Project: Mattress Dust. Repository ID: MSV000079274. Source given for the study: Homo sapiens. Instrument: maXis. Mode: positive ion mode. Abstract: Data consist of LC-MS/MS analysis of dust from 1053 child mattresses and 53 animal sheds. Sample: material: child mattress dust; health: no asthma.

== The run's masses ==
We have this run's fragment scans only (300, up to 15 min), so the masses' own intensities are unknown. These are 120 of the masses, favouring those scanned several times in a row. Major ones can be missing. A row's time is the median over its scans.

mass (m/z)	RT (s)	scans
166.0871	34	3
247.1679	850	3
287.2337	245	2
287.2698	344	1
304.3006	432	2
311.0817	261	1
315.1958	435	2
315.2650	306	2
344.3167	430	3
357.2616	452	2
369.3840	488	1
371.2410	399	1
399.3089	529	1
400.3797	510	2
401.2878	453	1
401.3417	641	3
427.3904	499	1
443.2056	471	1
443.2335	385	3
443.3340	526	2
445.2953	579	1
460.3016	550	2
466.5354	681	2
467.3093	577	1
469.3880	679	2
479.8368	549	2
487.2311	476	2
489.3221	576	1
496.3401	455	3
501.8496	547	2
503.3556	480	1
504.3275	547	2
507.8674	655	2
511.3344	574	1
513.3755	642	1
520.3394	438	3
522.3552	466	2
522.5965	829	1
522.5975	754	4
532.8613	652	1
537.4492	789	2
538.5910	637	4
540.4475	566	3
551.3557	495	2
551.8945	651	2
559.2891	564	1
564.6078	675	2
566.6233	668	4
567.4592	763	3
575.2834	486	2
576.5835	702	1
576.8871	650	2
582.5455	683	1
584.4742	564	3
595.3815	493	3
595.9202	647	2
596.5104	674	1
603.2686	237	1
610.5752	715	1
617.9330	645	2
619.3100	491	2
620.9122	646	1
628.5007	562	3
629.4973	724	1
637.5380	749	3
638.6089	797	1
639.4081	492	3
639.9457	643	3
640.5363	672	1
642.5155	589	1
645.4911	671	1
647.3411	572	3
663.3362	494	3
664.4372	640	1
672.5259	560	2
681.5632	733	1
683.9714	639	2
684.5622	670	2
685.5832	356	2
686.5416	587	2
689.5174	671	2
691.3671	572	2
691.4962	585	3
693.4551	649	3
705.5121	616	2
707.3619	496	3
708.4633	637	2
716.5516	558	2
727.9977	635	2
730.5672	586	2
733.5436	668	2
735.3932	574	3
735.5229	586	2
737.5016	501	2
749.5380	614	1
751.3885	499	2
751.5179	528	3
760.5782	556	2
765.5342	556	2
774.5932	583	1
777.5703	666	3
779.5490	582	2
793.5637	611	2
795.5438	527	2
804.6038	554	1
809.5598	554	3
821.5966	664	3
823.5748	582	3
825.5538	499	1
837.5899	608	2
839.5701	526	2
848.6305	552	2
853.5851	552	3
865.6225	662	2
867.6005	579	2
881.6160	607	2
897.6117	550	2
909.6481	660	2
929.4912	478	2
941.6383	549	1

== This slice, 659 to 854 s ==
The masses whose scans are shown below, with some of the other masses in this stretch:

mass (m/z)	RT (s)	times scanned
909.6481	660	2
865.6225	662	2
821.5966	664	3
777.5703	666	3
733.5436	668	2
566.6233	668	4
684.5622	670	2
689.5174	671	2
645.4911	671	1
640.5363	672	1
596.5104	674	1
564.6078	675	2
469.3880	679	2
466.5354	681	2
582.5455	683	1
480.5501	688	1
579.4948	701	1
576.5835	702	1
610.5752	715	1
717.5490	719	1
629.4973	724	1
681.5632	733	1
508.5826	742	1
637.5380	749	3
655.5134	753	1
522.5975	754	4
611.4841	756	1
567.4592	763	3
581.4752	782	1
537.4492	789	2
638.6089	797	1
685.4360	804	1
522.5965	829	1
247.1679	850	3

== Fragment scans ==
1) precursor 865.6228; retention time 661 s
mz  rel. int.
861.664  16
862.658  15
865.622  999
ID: Best ion formula, uncertain: C44H90NaO14+. This ion alone may not settle the call.

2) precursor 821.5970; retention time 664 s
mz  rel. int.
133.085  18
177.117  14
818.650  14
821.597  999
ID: Best ion formula, uncertain: C42H86NaO13+. A better scan would help confirm this.

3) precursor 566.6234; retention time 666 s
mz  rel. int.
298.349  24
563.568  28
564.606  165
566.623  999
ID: Best ion formula, uncertain: C38H80NO+. A better scan would help confirm this.

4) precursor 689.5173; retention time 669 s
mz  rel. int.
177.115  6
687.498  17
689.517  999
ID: Best ion formula, uncertain: C38H74O8P+. A better scan would help confirm this.

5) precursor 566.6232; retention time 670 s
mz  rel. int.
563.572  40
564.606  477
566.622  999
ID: Best ion formula, uncertain: C38H80NO+. A better scan would help confirm this.

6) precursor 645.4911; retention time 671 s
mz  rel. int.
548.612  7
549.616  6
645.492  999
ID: Best ion formula, uncertain: C34H70NaO9+. This ion alone may not settle the call.

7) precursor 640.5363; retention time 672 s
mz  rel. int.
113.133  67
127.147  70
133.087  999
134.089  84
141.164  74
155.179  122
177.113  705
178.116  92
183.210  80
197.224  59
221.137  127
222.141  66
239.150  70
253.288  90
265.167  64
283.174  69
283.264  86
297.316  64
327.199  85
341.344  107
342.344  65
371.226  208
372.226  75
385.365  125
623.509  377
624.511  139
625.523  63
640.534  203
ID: Losses from the precursor: NH3 to 623.509. Assigned ions: 623.509 C34H71O9+, 371.226 C16H35O9+, 341.344 C22H45O2+, 155.179 C11H23+. [M+NH4]+ of C34H70O9; a weak lead is CCCCCCCCCCCCCCCCCCOCCOCCOCCOCCOCCOCCOCCOCCO or something close to it. (p = 0.52)

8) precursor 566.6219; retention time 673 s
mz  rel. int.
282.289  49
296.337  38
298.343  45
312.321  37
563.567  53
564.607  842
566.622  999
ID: Likely formula C38H80NO ([M]+, ion C38H80NO+).

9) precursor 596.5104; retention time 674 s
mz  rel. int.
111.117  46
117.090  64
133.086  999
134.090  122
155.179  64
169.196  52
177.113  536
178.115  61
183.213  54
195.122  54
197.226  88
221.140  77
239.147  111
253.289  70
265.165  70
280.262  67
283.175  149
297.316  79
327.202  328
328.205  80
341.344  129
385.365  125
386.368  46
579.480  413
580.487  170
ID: Losses from the precursor: NH3 to 579.480. Assigned product ions: 579.480 C32H67O8+, 327.202 C14H31O8+, 283.175 C12H27O7+, 239.147 C10H23O6+. [M+NH4]+ of C32H66O8; a weak lead is CCCCCCCCCCCCCCCCCCOCCOCCOCCOCCOCCOCCOCCO or something close to it. (p = 0.52) Likely class: Organooxygen compounds.

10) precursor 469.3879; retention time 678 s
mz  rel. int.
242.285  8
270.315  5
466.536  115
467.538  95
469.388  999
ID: Composition C26H54NaO5+; not identified further. This ion alone may not settle the call.

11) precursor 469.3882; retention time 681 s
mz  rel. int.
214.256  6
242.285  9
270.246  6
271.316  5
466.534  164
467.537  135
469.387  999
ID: Composition C26H54NaO5+; not identified further. This ion alone may not settle the call.

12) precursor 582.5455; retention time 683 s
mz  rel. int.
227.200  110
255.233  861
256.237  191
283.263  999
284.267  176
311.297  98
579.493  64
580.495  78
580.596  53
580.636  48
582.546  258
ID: Best ion formula, uncertain: C36H72NO4+. (p = 0.82) Likely class: Fatty Acyls.

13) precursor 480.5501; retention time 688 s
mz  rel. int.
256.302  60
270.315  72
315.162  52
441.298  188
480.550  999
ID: Composition C33H70N+; not identified further.

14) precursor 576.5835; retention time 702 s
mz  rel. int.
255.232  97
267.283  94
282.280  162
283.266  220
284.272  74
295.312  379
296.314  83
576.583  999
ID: Fragments: 295.312 C19H39N2+, 284.272 C16H34N3O+, 282.280 C18H36NO+. Likely formula C37H74N3O ([M]+, ion C37H74N3O+). (p = 0.85). Likely class: Fatty Acyls.
Possible structures (probability): CCCCCCCCCCCCCCCC(=O)NCC[N+]1(C)CCN=C1CCCCCCCCCCCCCCC as [M]+: 0.46 | CCCCCCCCCCCCCCCCC1=NCCN1CCNC(=O)CCCCCCCCCCCCCCC as [M+H]+: 0.12 | CCCCCCCCCCCCCCCC(=O)NCCN1CC[N+](C)=C1CCCCCCCCCCCCCCC as [M]+: 0.03 | none of these: 0.39

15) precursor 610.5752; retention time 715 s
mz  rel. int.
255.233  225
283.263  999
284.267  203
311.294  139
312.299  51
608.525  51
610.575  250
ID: Fragment formulas: 283.263 C18H35O2+, 255.233 C16H31O2+. Best ion formula, uncertain: C38H76NO4+. (p = 0.82).
Possible structures for C38H76NO4 [M]+ (probability): bis(2-hexadecanoyloxyethyl)-dimethylazanium, CCCCCCCCCCCCCCCC(=O)OCC[N+](C)(C)CCOC(=O)CCCCCCCCCCCCCCC: 0.36 | none of these: 0.64

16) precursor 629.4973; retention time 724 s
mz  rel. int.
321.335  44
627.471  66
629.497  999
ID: Best ion formula, uncertain: C38H70KO4+. This ion alone may not settle the call.

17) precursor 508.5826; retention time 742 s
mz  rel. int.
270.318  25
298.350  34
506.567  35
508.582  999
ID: Best ion formula, uncertain: C35H74N+. (p = 0.76).
Possible structures for C35H73N [M+H]+ (probability): N-heptadecyl-N-methylheptadecan-1-amine, CCCCCCCCCCCCCCCCCN(C)CCCCCCCCCCCCCCCCC: 0.11 | CCCCCN(CCCCCCCCCCCCC(C)C)CCCCCCCCCCCCC(C)C: 0.03 | none of these: 0.86

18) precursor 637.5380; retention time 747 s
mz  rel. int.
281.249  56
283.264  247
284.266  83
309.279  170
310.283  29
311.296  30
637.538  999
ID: Assigned product ions: 311.296 C20H39O2+, 283.264 C18H35O2+, 281.249 C18H33O2+. Likely CCCCCCCCCCCCCCCC(=O)OCCOCCOCCOCCOCCCCCCCCCCCCC or a close isomer (C37H74O6, [M+Na]+). (p = 0.70)

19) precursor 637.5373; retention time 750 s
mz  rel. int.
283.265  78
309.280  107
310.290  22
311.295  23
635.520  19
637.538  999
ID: Candidate ion formulas, none certain: C39H73O6+ 0.33. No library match.

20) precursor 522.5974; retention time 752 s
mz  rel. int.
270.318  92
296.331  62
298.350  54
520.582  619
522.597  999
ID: Assigned product ions: 296.331 C20H42N+, 270.318 C18H40N+. Composition C36H76N+; not identified further.

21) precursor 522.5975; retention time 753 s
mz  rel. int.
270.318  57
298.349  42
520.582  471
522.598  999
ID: Peaks explained: 298.349 C20H44N+, 270.318 C18H40N+. Composition C36H76N+; not identified further.

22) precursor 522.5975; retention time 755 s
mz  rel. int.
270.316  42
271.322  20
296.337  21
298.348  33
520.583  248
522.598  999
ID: Peaks explained: 298.348 C20H44N+, 270.316 C18H40N+. Composition C36H76N+; not identified further.

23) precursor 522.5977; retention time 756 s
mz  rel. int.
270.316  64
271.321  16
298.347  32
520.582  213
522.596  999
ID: Fragments: 298.347 C20H44N+, 270.316 C18H40N+. Composition C36H76N+; not identified further.

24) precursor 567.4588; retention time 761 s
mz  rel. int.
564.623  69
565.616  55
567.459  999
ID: Best ion formula, uncertain: C32H64NaO6+. This ion alone may not settle the call.

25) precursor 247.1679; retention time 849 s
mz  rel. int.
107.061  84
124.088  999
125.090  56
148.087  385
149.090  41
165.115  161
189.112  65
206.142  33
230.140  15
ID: Best ion formula, uncertain: C12H19N6+. (p = 0.74)

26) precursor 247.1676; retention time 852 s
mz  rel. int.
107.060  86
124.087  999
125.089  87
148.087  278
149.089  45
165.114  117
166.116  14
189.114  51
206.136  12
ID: Fragment formulas: 165.114 C8H13N4+, 148.087 C8H10N3+, 124.087 C6H10N3+, 107.060 C6H7N2+. Best ion formula, uncertain: C12H19N6+. (p = 0.74)

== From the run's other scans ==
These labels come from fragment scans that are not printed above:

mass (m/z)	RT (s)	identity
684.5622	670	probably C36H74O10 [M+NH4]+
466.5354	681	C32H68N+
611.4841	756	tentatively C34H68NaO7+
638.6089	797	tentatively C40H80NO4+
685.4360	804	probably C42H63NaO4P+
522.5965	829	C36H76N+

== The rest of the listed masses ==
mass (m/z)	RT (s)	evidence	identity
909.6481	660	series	likely a PEG-type polymer or detergent, in a series 44.026 Da apart in neutral mass
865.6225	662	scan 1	tentatively C44H90NaO14+, in a PEG-type series, so probably a contaminant
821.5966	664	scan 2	tentatively C42H86NaO13+, in a PEG-type series, so probably a contaminant
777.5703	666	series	likely a PEG-type polymer or detergent, in a series 44.026 Da apart in neutral mass
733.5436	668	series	likely a PEG-type polymer or detergent, in a series 44.026 Da apart in neutral mass
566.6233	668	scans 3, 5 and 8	probably C38H80NO [M]+
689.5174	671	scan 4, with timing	tentatively C38H74O8P+, though it may just be [M+Na]+ of the molecule that gives 684.5622 (C36H74O10)
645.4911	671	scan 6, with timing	probably [M+Na]+ of the molecule that gives 640.5363 (tentatively CCCCCCCCCCCCCCCCCCOCCOCCOCCOCCOCCOCCOCCOCCO or an isomer), usually a lab contaminant
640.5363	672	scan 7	tentatively CCCCCCCCCCCCCCCCCCOCCOCCOCCOCCOCCOCCOCCOCCO or an isomer, C34H70O9 [M+NH4]+, usually a lab contaminant
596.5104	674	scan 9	tentatively CCCCCCCCCCCCCCCCCCOCCOCCOCCOCCOCCOCCOCCO or an isomer, C32H66O8 [M+NH4]+, usually a lab contaminant
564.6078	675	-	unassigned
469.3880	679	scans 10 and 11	probably C26H54NaO5+
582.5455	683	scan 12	tentatively C36H72NO4+
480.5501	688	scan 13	probably C33H70N+
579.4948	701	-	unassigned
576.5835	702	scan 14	probably C37H74N3O [M]+
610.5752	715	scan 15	tentatively C38H76NO4+
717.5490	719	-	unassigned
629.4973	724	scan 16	tentatively C38H70KO4+
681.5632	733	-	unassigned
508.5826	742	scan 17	tentatively C35H74N+
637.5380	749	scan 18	likely CCCCCCCCCCCCCCCC(=O)OCCOCCOCCOCCOCCCCCCCCCCCCC or an isomer, C37H74O6 [M+Na]+, usually a lab contaminant
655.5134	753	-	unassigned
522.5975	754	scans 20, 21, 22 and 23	probably C36H76N+
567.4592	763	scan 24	tentatively C32H64NaO6+
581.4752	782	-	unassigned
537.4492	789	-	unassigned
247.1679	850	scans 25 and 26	tentatively C12H19N6+

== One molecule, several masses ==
- At 672 s, 2 masses probably come from one molecule, tentatively CCCCCCCCCCCCCCCCCCOCCOCCOCCOCCOCCOCCOCCOCCO or an isomer (C34H70O9), usually a lab contaminant: 640.5363 [M+NH4]+ and 645.4911 [M+Na]+.